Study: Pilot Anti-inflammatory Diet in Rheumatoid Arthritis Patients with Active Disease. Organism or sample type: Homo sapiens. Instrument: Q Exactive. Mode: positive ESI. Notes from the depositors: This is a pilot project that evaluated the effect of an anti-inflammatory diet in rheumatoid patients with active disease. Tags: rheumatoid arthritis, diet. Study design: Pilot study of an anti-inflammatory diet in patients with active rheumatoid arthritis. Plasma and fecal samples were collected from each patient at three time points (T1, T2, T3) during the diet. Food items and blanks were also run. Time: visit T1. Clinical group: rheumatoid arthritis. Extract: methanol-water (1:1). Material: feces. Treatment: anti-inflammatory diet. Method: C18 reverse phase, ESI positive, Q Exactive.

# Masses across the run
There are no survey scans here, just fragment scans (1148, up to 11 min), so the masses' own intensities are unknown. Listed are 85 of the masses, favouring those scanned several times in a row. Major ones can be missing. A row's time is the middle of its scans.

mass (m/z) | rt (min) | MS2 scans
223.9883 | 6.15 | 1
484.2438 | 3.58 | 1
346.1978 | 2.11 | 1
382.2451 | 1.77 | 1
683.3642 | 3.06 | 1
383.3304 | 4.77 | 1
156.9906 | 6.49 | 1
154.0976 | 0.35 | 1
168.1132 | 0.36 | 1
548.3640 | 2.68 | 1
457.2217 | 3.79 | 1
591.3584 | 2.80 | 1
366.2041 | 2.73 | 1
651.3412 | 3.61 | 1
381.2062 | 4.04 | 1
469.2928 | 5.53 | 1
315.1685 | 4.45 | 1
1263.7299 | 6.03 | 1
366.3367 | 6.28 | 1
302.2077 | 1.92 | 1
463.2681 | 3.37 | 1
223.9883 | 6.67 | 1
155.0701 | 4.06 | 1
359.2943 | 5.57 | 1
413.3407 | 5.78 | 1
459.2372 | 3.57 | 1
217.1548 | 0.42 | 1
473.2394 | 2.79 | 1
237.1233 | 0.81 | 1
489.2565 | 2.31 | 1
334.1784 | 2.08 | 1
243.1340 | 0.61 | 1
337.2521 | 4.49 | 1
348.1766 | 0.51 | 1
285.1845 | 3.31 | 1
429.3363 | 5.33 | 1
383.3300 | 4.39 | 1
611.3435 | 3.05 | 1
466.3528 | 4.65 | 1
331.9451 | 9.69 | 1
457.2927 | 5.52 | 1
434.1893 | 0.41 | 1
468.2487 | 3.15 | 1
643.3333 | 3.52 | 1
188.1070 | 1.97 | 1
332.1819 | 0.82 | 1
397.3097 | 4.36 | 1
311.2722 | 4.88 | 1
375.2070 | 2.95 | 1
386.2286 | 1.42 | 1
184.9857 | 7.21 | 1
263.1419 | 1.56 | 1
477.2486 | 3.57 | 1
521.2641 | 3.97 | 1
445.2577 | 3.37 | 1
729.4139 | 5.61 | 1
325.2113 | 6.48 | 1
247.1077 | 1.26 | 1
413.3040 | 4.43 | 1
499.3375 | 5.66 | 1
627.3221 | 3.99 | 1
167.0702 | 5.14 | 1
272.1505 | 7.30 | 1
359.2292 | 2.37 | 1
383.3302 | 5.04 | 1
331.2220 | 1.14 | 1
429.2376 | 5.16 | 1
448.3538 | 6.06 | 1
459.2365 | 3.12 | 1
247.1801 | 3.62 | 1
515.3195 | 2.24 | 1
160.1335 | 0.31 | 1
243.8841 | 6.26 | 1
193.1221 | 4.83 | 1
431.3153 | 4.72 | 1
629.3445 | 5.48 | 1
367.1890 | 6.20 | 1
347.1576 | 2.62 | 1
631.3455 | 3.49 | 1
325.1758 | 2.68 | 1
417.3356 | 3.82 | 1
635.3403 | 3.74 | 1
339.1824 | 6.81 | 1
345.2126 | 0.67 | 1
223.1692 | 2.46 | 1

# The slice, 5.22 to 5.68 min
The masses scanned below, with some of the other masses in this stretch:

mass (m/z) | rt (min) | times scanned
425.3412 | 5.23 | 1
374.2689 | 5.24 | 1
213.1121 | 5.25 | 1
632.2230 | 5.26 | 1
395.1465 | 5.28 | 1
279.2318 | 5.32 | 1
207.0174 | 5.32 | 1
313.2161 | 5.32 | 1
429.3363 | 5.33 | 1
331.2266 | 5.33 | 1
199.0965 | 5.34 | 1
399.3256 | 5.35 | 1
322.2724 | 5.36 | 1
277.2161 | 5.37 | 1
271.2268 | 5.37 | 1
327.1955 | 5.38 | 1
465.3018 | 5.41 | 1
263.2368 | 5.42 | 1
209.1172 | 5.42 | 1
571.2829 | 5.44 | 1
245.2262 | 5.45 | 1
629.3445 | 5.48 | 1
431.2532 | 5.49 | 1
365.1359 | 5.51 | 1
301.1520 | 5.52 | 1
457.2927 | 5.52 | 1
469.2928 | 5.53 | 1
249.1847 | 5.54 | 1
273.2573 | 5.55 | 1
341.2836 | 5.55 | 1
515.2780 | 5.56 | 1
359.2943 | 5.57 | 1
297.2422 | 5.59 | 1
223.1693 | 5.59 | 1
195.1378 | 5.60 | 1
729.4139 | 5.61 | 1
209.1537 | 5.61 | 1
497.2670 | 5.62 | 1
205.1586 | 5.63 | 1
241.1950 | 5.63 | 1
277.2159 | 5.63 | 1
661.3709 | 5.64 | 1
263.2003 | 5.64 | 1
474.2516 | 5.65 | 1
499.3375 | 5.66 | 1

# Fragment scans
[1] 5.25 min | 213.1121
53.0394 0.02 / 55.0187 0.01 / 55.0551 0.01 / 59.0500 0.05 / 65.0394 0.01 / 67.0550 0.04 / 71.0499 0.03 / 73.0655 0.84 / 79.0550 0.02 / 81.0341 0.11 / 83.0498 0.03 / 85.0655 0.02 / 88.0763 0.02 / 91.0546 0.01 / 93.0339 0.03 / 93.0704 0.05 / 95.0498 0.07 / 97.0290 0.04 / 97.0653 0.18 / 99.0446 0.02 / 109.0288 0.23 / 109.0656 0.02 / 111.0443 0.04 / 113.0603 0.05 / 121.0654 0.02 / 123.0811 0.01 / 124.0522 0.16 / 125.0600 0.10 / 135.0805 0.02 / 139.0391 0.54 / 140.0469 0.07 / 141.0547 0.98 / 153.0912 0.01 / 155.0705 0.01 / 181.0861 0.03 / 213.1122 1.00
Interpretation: Ion formula C11H17O4+; adduct and structure open. (p = 0.99).
Peak formulas, by exact mass: 213.1122 C11H17O4+ precursor; 141.0547 C7H9O3+ (loss of C4H8O); 139.0391 C7H7O3+ (loss of C4H10O); 125.0600 C7H9O2+ (loss of C4H8O2); 124.0522 C7H8O2+•; 113.0603 C6H9O2+; 109.0288 C6H5O2+; 97.0653 C6H9O+; 97.0290 C5H5O2+; 95.0498 C6H7O+; 93.0704 C7H9+; 81.0341 C5H5O+; 73.0655 C4H9O+; 67.0550 C5H7+; 59.0500 C3H7O+

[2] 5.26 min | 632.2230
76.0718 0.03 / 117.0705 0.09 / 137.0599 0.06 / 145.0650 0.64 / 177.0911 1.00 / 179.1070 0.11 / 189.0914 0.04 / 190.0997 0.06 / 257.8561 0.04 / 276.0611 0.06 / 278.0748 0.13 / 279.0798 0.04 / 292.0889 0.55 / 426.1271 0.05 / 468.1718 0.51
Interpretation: Fragments with one fitting formula: 117.0705 C9H9+. Candidate ion formulas, none certain: C33H34N3O10+ 0.11.

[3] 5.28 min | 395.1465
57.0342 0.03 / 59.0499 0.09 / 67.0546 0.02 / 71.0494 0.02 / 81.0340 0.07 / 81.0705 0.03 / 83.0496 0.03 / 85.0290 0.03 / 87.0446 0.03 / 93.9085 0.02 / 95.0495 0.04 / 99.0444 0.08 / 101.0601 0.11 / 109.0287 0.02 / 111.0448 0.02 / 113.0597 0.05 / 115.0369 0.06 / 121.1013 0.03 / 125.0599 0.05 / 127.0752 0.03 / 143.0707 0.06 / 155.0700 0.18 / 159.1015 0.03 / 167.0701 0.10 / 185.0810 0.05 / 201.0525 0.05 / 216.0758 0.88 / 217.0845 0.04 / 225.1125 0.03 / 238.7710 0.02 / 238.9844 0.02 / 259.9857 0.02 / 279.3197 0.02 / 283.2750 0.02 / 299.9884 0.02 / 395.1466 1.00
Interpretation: Tentatively C=CCc1cc(OC)c(OC(C)C(O)c2ccc3c(c2)OCO3)c(OC)c1 (C21H24O6, [M+Na]+). (p = 0.60).
Peak formulas, by exact mass: 395.1466 C21H24NaO6+ precursor; 217.0845 C11H14NaO3+; 216.0758 C11H13NaO3+•; 201.0525 C10H10NaO3+; 185.0810 C9H13O4+; 167.0701 C9H11O3+; 155.0700 C8H11O3+; 143.0707 C7H11O3+; 125.0599 C7H9O2+; 115.0369 C3H8NaO3+; 113.0597 C6H9O2+; 101.0601 C5H9O2+; 99.0444 C5H7O2+; 95.0495 C6H7O+; 81.0340 C5H5O+; 59.0499 C3H7O+
Possible structures for C21H24O6 [M+Na]+ (probability): C=CCc1cc(OC)c(OC(C)C(O)c2ccc3c(c2)OCO3)c(OC)c1 (60%); C=CCc1cc(OC)c(OC23CC(CC=C)C(=O)C=C2OCO3)c(OC)c1 (3%); other (37%)

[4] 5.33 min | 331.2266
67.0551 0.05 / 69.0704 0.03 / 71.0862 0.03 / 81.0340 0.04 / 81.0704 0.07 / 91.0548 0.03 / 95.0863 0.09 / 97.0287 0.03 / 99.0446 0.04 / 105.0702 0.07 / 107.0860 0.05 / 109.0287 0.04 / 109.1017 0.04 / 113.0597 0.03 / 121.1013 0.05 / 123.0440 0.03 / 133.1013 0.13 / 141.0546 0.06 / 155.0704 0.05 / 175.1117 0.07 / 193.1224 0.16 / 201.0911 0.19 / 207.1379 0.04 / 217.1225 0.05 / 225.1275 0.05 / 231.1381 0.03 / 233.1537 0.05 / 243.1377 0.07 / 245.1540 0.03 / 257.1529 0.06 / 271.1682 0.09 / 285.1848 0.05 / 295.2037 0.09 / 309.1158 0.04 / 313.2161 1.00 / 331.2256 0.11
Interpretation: [M+H]+ of C21H30O3; a weak lead is 11-Hydroxy-THC, CCCCCc1cc(O)c2c(c1)OC(C)(C)C1CCC(CO)=CC21 or something close to it. (p = 0.67).
Peak formulas, by exact mass: 331.2256 C21H31O3+ precursor; 313.2161 C21H29O2+ (loss of H2O); 285.1848 C19H25O2+ (loss of C2H6O); 243.1377 C16H19O2+ (loss of C5H12O); 233.1537 C15H21O2+ (loss of C6H10O); 217.1225 C14H17O2+; 207.1379 C13H19O2+; 201.0911 C13H13O2+; 193.1224 C12H17O2+; 175.1117 C12H15O+; 155.0704 C8H11O3+; 141.0546 C7H9O3+; 133.1013 C10H13+; 121.1013 C9H13+; 109.1017 C8H13+; 107.0860 C8H11+; 105.0702 C8H9+; 95.0863 C7H11+; 81.0704 C6H9+; 81.0340 C5H5O+; 67.0551 C5H7+
Possible structures for C21H30O3 [M+H]+ (probability): 11-Hydroxy-THC, CCCCCc1cc(O)c2c(c1)OC(C)(C)C1CCC(CO)=CC21 (36%); 7-Hydroxycannabidiol, C=C(C)C1CCC(CO)=CC1c1c(O)cc(CCCCC)cc1O (18%); 8-Hydroxy-delta-9-THC, CCCCCc1cc(O)c2c(c1)OC(C)(C)C1CC(O)C(C)=CC21 (11%); 6beta-hydroxycannabidiol, C=C(C)C1CC(O)C(C)=CC1c1c(O)cc(CCCCC)cc1O (9%); CCCCCc1cc(O)c2c(c1)OC(C)(C)C1CC=C(C)C(O)C21 (4%); other (22%)

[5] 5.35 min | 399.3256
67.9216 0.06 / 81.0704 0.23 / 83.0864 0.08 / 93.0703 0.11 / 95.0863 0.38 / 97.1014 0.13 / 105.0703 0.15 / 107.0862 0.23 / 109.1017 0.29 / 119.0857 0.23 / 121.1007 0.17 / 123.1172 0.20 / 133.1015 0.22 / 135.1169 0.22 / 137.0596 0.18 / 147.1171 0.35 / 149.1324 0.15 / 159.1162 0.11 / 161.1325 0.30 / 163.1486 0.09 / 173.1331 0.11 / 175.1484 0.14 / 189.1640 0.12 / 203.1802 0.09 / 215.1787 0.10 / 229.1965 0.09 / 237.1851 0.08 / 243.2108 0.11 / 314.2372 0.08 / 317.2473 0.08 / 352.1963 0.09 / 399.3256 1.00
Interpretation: Ion C27H43O2+, likely [M+H-2H2O]+ of C27H46O4; structure open. (p = 0.72). Class: Steroids and steroid derivatives.
Peak formulas, by exact mass: 399.3256 C27H43O2+ precursor; 317.2473 C21H33O2+ (loss of C6H10); 243.2108 C18H27+; 237.1851 C15H25O2+; 229.1965 C17H25+; 203.1802 C15H23+; 189.1640 C14H21+; 175.1484 C13H19+; 173.1331 C13H17+; 163.1486 C12H19+; 161.1325 C12H17+; 159.1162 C12H15+; 149.1324 C11H17+; 147.1171 C11H15+; 137.0596 C8H9O2+; 135.1169 C10H15+; 133.1015 C10H13+; 123.1172 C9H15+; 121.1007 C9H13+; 119.0857 C9H11+; 109.1017 C8H13+; 107.0862 C8H11+; 105.0703 C8H9+; 97.1014 C7H13+; 95.0863 C7H11+; 93.0703 C7H9+; 83.0864 C6H11+; 81.0704 C6H9+
Possible structures (probability): 3beta,7beta-Dihydroxy-5beta-cholestan-26-oic acid, CC(CCCC(C)C1CCC2C3C(O)CC4CC(O)CCC4(C)C3CCC12C)C(=O)O as [M+H-2H2O]+ (21%); 3-hydroxy-5-cholestenoic acid, CC(CCCC(C)C1CCC2C3CC=C4CC(O)CCC4(C)C3CCC12C)C(=O)O as [M+H-H2O]+ (20%); other (59%)

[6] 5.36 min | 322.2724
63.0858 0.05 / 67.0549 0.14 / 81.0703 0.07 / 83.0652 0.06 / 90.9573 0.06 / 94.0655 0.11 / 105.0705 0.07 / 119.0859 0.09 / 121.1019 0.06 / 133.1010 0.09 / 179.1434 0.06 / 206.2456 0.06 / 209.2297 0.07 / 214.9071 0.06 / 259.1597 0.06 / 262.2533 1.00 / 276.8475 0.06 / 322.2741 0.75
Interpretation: Ion C20H36NO2+, likely [M+H-H2O]+ of C20H37NO3; structure open. (p = 0.71).
Peak formulas, by exact mass: 322.2741 C20H36NO2+ precursor; 262.2533 C18H32N+ (loss of C2H4O2); 179.1434 C12H19O+; 133.1010 C10H13+; 121.1019 C9H13+; 119.0859 C9H11+; 105.0705 C8H9+; 94.0655 C6H8N+; 81.0703 C6H9+; 67.0549 C5H7+

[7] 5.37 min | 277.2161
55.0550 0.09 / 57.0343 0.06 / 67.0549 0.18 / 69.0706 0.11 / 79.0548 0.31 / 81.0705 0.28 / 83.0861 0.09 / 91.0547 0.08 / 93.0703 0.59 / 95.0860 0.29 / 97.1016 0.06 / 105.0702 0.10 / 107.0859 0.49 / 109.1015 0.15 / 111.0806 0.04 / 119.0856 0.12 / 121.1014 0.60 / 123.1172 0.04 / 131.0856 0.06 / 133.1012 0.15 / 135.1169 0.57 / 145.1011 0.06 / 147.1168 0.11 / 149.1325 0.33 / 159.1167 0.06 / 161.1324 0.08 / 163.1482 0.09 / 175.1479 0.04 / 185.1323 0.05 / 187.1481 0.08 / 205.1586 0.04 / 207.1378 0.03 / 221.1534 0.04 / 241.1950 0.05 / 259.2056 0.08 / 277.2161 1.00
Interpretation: Ion formula C18H29O2+; adduct and structure open. (p = 1.00).
Peak formulas, by exact mass: 277.2161 C18H29O2+ precursor; 259.2056 C18H27O+ (loss of H2O); 241.1950 C18H25+ (loss of 2 H2O); 221.1534 C14H21O2+ (loss of C4H8); 207.1378 C13H19O2+ (loss of C5H10); 205.1586 C14H21O+ (loss of C4H8O); 187.1481 C14H19+ (loss of C4H10O2); 175.1479 C13H19+; 163.1482 C12H19+; 161.1324 C12H17+; 159.1167 C12H15+; 149.1325 C11H17+; 147.1168 C11H15+; 145.1011 C11H13+; 135.1169 C10H15+; 133.1012 C10H13+; 131.0856 C10H11+; 123.1172 C9H15+; 121.1014 C9H13+; 119.0856 C9H11+; 111.0806 C7H11O+; 109.1015 C8H13+; 107.0859 C8H11+; 105.0702 C8H9+; 97.1016 C7H13+; 95.0860 C7H11+; 93.0703 C7H9+; 91.0547 C7H7+; 83.0861 C6H11+; 81.0705 C6H9+; 79.0548 C6H7+; 69.0706 C5H9+; 67.0549 C5H7+; 57.0343 C3H5O+; 55.0550 C4H7+

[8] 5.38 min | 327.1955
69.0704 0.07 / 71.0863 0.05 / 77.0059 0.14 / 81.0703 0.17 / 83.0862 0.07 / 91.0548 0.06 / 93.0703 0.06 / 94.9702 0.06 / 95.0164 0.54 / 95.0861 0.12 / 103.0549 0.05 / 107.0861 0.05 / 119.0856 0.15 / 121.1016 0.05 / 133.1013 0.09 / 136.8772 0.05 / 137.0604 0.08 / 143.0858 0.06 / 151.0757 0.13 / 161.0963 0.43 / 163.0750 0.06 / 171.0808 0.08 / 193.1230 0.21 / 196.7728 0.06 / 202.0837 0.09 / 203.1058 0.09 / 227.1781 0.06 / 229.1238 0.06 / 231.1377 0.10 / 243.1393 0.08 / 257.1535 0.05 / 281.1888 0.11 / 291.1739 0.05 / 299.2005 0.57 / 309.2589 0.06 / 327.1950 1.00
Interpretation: Tentatively 11-Nor-9-carboxy-.DELTA.9-THC, CCCCCc1cc(O)c2c(c1)OC(C)(C)C1CCC(C(=O)O)=CC21 (C21H28O4, [M+H-H2O]+). (p = 0.60).
Peak formulas, by exact mass: 327.1950 C21H27O3+ precursor; 299.2005 C20H27O2+ (loss of CO); 291.1739 C21H23O+ (loss of 2 H2O); 257.1535 C17H21O2+ (loss of C4H6O); 243.1393 C16H19O2+ (loss of C5H8O); 231.1377 C15H19O2+ (loss of C6H8O); 193.1230 C12H17O2+; 171.0808 C12H11O+; 163.0750 C10H11O2+; 161.0963 C11H13O+; 151.0757 C9H11O2+; 143.0858 C11H11+; 137.0604 C8H9O2+; 133.1013 C10H13+; 121.1016 C9H13+; 119.0856 C9H11+; 107.0861 C8H11+; 103.0549 C8H7+; 95.0861 C7H11+; 93.0703 C7H9+; 91.0548 C7H7+; 83.0862 C6H11+; 81.0703 C6H9+; 71.0863 C5H11+; 69.0704 C5H9+
Possible structures for C21H28O4 [M+H-H2O]+ (probability): 11-Nor-9-carboxy-.DELTA.9-THC, CCCCCc1cc(O)c2c(c1)OC(C)(C)C1CCC(C(=O)O)=CC21 (60%); C=C(C)C1CCC(C(=O)O)=CC1c1c(O)cc(CCCCC)cc1O (7%); other (33%)

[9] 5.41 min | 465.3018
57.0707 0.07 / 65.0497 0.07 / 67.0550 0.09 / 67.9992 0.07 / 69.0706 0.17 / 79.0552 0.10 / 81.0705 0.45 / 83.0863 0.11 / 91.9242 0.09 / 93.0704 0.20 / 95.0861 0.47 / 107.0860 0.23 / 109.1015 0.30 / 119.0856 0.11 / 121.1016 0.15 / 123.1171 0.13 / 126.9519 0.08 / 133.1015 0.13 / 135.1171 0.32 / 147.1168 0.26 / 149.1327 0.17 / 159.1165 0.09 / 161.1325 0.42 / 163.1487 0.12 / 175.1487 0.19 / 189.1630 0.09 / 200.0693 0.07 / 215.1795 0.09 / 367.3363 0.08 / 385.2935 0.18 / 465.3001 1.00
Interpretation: Fragments with one fitting formula: 163.1487 C12H19+, 161.1325 C12H17+, 159.1165 C12H15+, 149.1327 C11H17+, 147.1168 C11H15+, 135.1171 C10H15+, 133.1015 C10H13+, 123.1171 C9H15+, 121.1016 C9H13+, 119.0856 C9H11+, 109.1015 C8H13+, 107.0860 C8H11+, 95.0861 C7H11+, 93.0704 C7H9+, 83.0863 C6H11+, 81.0705 C6H9+, 69.0706 C5H9+, 67.0550 C5H7+. Candidate ion formulas, none certain: C27H45O4S+ 0.08.

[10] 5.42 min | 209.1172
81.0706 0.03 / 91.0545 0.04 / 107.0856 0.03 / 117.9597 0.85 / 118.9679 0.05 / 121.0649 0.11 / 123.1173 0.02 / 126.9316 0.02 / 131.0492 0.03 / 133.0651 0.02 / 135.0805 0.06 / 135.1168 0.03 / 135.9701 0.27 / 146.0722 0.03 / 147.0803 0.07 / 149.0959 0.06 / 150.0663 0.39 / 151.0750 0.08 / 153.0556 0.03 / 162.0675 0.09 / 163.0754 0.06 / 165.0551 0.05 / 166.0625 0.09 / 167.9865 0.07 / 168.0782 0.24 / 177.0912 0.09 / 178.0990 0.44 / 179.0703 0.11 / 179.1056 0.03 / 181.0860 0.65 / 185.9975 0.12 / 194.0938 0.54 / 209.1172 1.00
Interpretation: Ion formula C12H17O3+; adduct and structure open. (p = 1.00).
Peak formulas, by exact mass: 209.1172 C12H17O3+ precursor; 194.0938 C11H14O3+•; 181.0860 C10H13O3+ (loss of C2H4); 179.0703 C10H11O3+ (loss of C2H6); 178.0990 C11H14O2+•; 177.0912 C11H13O2+ (loss of CH4O); 168.0782 C9H12O3+•; 166.0625 C9H10O3+•; 165.0551 C9H9O3+ (loss of C3H8); 163.0754 C10H11O2+ (loss of C2H6O); 162.0675 C10H10O2+•; 151.0750 C9H11O2+ (loss of C3H6O); 149.0959 C10H13O+ (loss of C2H4O2); 147.0803 C10H11O+ (loss of C2H6O2); 135.0805 C9H11O+ (loss of C3H6O2); 121.0649 C8H9O+ (loss of C4H8O2); 91.0545 C7H7+
Possible structures (probability): alpha-Asarone, CC=Cc1cc(OC)c(OC)cc1OC as [M+H]+ (10%); Isoelemicin, CC=Cc1cc(OC)c(OC)c(OC)c1 as [M+H]+ (10%); 1-(3,4,5-trimethoxyphenyl)propan-2-ol, COc1cc(CC(C)O)cc(OC)c1OC as [M+H-H2O]+ (in silico) (3%); other (77%)

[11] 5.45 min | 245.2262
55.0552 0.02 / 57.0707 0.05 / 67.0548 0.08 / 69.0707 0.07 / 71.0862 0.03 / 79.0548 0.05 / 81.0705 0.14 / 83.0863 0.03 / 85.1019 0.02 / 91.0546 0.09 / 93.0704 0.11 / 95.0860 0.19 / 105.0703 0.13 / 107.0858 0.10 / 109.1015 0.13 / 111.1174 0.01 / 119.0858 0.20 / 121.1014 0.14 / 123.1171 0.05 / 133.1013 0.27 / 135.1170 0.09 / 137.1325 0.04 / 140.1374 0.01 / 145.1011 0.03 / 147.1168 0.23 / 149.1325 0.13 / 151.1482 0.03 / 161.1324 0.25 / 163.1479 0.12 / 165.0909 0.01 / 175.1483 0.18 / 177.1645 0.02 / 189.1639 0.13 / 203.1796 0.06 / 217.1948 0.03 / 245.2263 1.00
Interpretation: Ion formula C18H29+; adduct and structure open. (p = 1.00).
Peak formulas, by exact mass: 245.2263 C18H29+ precursor; 217.1948 C16H25+ (loss of C2H4); 203.1796 C15H23+ (loss of C3H6); 189.1639 C14H21+ (loss of C4H8); 177.1645 C13H21+ (loss of C5H8); 175.1483 C13H19+ (loss of C5H10); 163.1479 C12H19+ (loss of C6H10); 161.1324 C12H17+ (loss of C6H12); 151.1482 C11H19+ (loss of C7H10); 149.1325 C11H17+ (loss of C7H12); 147.1168 C11H15+ (loss of C7H14); 145.1011 C11H13+; 137.1325 C10H17+; 135.1170 C10H15+; 133.1013 C10H13+; 123.1171 C9H15+; 121.1014 C9H13+; 119.0858 C9H11+; 111.1174 C8H15+; 109.1015 C8H13+; 107.0858 C8H11+; 105.0703 C8H9+; 95.0860 C7H11+; 93.0704 C7H9+; 91.0546 C7H7+; 85.1019 C6H13+; 83.0863 C6H11+; 81.0705 C6H9+; 79.0548 C6H7+; 71.0862 C5H11+; 69.0707 C5H9+; 67.0548 C5H7+; 57.0707 C4H9+; 55.0552 C4H7+

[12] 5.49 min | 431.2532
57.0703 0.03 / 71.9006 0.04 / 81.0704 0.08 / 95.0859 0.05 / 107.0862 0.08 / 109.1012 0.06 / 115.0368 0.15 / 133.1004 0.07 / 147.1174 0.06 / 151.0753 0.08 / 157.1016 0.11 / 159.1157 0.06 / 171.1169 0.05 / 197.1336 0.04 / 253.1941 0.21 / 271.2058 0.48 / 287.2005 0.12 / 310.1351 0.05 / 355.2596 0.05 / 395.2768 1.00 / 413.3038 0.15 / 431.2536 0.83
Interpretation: Losses from the precursor: HCl to 395.2768. Fragments with one fitting formula: 171.1169 C13H15+, 157.1016 C12H13+, 147.1174 C11H15+, 109.1012 C8H13+, 107.0862 C8H11+, 95.0859 C7H11+, 81.0704 C6H9+.

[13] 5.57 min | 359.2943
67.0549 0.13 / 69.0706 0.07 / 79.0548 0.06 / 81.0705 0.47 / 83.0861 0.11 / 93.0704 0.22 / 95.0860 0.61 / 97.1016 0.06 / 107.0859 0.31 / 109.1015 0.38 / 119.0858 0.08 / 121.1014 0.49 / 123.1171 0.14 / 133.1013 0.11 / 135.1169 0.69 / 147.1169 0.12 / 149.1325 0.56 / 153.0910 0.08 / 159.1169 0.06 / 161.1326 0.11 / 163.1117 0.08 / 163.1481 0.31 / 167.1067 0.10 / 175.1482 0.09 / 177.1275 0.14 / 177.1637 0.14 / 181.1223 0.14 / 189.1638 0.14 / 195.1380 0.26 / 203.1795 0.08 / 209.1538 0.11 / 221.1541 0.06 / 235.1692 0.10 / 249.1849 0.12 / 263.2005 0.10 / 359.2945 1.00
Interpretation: Level 2: Lithocholic acid | C24H40O3 | [M+H-H2O]+ | CC(CCC(=O)O)C1CCC2C3CCC4CC(O)CCC4(C)C3CCC12C. (Lipids and lipid-like molecules / Steroids and steroid derivatives).
Peak formulas, by exact mass: 359.2945 C24H39O2+ precursor; 263.2005 C17H27O2+ (loss of C7H12); 249.1849 C16H25O2+; 235.1692 C15H23O2+; 221.1541 C14H21O2+; 209.1538 C13H21O2+; 203.1795 C15H23+; 195.1380 C12H19O2+; 189.1638 C14H21+; 181.1223 C11H17O2+; 177.1637 C13H21+; 177.1275 C12H17O+; 175.1482 C13H19+; 167.1067 C10H15O2+; 163.1481 C12H19+; 163.1117 C11H15O+; 161.1326 C12H17+; 159.1169 C12H15+; 153.0910 C9H13O2+; 149.1325 C11H17+; 147.1169 C11H15+; 135.1169 C10H15+; 133.1013 C10H13+; 123.1171 C9H15+; 121.1014 C9H13+; 119.0858 C9H11+; 109.1015 C8H13+; 107.0859 C8H11+; 97.1016 C7H13+; 95.0860 C7H11+; 93.0704 C7H9+; 83.0861 C6H11+; 81.0705 C6H9+; 79.0548 C6H7+; 69.0706 C5H9+; 67.0549 C5H7+

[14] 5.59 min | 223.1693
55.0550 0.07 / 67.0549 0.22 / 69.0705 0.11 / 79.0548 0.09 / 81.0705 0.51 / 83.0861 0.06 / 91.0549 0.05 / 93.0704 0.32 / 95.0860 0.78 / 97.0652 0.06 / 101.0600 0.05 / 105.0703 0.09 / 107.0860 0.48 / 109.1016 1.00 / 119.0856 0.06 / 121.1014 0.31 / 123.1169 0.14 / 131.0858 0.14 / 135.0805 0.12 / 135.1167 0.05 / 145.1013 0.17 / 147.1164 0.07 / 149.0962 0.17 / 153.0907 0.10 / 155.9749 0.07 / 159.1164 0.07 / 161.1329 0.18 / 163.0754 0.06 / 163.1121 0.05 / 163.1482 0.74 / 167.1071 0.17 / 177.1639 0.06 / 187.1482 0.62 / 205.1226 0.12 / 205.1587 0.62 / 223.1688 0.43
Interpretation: Ion formula C14H23O2+; adduct and structure open. (p = 1.00).
Peak formulas, by exact mass: 223.1688 C14H23O2+ precursor; 205.1587 C14H21O+ (loss of H2O); 187.1482 C14H19+ (loss of 2 H2O); 177.1639 C13H21+ (loss of CH2O2); 167.1071 C10H15O2+ (loss of C4H8); 163.1482 C12H19+ (loss of C2H4O2); 163.1121 C11H15O+ (loss of C3H8O); 161.1329 C12H17+ (loss of C2H6O2); 159.1164 C12H15+; 153.0907 C9H13O2+ (loss of C5H10); 149.0962 C10H13O+ (loss of C4H10O); 147.1164 C11H15+ (loss of C3H8O2); 145.1013 C11H13+; 135.1167 C10H15+ (loss of C4H8O2); 135.0805 C9H11O+ (loss of C5H12O); 123.1169 C9H15+; 121.1014 C9H13+; 119.0856 C9H11+; 109.1016 C8H13+; 107.0860 C8H11+; 105.0703 C8H9+; 101.0600 C5H9O2+; 97.0652 C6H9O+; 95.0860 C7H11+; 93.0704 C7H9+; 91.0549 C7H7+; 83.0861 C6H11+; 81.0705 C6H9+; 79.0548 C6H7+; 69.0705 C5H9+; 67.0549 C5H7+; 55.0550 C4H7+

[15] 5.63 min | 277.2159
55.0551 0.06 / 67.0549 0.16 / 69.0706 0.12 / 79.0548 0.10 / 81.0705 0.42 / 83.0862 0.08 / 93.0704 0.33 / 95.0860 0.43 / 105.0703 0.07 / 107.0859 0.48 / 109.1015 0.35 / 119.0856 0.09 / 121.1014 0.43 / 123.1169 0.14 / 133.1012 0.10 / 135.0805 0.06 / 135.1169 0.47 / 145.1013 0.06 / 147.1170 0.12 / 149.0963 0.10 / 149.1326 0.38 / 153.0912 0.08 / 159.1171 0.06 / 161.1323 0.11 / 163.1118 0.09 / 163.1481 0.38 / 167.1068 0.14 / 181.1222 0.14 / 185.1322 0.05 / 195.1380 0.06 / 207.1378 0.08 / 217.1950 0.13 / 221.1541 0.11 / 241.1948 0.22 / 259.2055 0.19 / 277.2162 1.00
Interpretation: Ion formula C18H29O2+; adduct and structure open. (p = 1.00).
Peak formulas, by exact mass: 277.2162 C18H29O2+ precursor; 259.2055 C18H27O+ (loss of H2O); 241.1948 C18H25+ (loss of 2 H2O); 221.1541 C14H21O2+ (loss of C4H8); 217.1950 C16H25+ (loss of C2H4O2); 207.1378 C13H19O2+ (loss of C5H10); 195.1380 C12H19O2+ (loss of C6H10); 181.1222 C11H17O2+ (loss of C7H12); 167.1068 C10H15O2+; 163.1481 C12H19+; 163.1118 C11H15O+; 161.1323 C12H17+; 159.1171 C12H15+; 153.0912 C9H13O2+; 149.1326 C11H17+; 149.0963 C10H13O+; 147.1170 C11H15+; 145.1013 C11H13+; 135.1169 C10H15+; 135.0805 C9H11O+; 133.1012 C10H13+; 123.1169 C9H15+; 121.1014 C9H13+; 119.0856 C9H11+; 109.1015 C8H13+; 107.0859 C8H11+; 105.0703 C8H9+; 95.0860 C7H11+; 93.0704 C7H9+; 83.0862 C6H11+; 81.0705 C6H9+; 79.0548 C6H7+; 69.0706 C5H9+; 67.0549 C5H7+; 55.0551 C4H7+

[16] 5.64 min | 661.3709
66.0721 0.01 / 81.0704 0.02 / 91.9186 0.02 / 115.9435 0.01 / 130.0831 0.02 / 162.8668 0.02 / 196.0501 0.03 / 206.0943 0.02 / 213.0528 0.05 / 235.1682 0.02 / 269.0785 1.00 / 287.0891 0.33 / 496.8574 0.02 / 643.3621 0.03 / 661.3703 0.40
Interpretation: Candidate ion formulas, none certain: C33H58O11P+ 0.58; C38H54NaO8+ 0.40. Top candidate: [M+H]+ of C33H57O11P. If C33H58O11P+: fragment formulas: 287.0891 C9H20O8P+, 269.0785 C9H18O7P+, 213.0528 C6H14O6P+.

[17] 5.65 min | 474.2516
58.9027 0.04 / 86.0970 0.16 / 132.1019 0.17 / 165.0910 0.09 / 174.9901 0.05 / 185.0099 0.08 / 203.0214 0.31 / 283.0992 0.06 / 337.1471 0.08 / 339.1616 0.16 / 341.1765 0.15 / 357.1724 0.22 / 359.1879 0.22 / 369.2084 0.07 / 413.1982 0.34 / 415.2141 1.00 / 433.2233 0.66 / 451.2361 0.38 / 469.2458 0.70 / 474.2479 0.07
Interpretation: Fragments with one fitting formula: 132.1019 C6H14NO2+, 86.0970 C5H12N+. Commonly read as 86.0970 (leucine or isoleucine immonium), though other structures fit.

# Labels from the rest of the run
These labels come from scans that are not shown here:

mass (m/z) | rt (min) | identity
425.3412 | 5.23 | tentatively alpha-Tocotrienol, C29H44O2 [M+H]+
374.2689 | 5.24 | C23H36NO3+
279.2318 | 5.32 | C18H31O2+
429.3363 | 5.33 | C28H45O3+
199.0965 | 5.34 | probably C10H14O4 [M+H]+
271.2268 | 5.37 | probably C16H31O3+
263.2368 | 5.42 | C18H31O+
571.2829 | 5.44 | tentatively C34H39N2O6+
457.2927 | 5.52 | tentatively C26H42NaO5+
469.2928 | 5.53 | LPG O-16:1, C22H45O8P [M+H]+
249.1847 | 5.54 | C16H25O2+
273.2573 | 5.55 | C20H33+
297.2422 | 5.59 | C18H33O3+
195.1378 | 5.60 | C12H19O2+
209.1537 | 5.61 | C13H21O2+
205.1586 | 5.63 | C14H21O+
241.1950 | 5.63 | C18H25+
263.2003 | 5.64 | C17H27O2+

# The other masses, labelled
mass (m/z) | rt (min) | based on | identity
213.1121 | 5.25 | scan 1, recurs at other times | C11H17O4+ (perhaps background, or a peak's tail)
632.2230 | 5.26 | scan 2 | unassigned
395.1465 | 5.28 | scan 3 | tentatively C=CCc1cc(OC)c(OC(C)C(O)c2ccc3c(c2)OCO3)c(OC)c1, C21H24O6 [M+Na]+
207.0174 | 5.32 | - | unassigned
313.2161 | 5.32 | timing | probably [M+H-H2O]+ of the molecule that gives 331.2266 (tentatively 11-Hydroxy-THC or an isomer)
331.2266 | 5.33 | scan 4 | tentatively 11-Hydroxy-THC or an isomer, C21H30O3 [M+H]+
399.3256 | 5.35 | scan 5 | probably C27H46O4 [M+H-2H2O]+
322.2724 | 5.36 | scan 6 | probably C20H37NO3 [M+H-H2O]+
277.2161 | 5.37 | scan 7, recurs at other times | C18H29O2+ (perhaps background, or a peak's tail)
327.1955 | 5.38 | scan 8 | tentatively 11-Nor-9-carboxy-.DELTA.9-THC, C21H28O4 [M+H-H2O]+
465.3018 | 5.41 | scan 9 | unassigned
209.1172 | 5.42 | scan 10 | C12H17O3+
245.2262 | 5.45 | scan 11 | C18H29+
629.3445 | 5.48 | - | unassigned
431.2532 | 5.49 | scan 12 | unassigned
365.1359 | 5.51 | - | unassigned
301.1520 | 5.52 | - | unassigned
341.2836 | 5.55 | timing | probably [M+H-2H2O]+ of the molecule that gives 359.2943 (putatively Lithocholic acid)
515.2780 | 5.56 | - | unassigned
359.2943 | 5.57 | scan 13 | putatively Lithocholic acid, C24H40O3 [M+H-H2O]+
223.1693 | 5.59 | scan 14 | C14H23O2+
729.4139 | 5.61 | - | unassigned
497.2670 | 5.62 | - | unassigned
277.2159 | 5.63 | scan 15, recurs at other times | C18H29O2+ (perhaps background, or a peak's tail)
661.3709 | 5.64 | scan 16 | unassigned
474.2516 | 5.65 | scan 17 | unassigned
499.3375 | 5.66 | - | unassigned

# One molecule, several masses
- At 5.33 min, 2 masses probably come from one molecule, tentatively 11-Hydroxy-THC or an isomer (C21H30O3): 331.2266 [M+H]+ and 313.2161 [M+H-H2O]+.
- At 5.57 min, 2 masses probably come from one molecule, putatively Lithocholic acid (C24H40O3): 359.2943 [M+H-H2O]+ and 341.2836 [M+H-2H2O]+.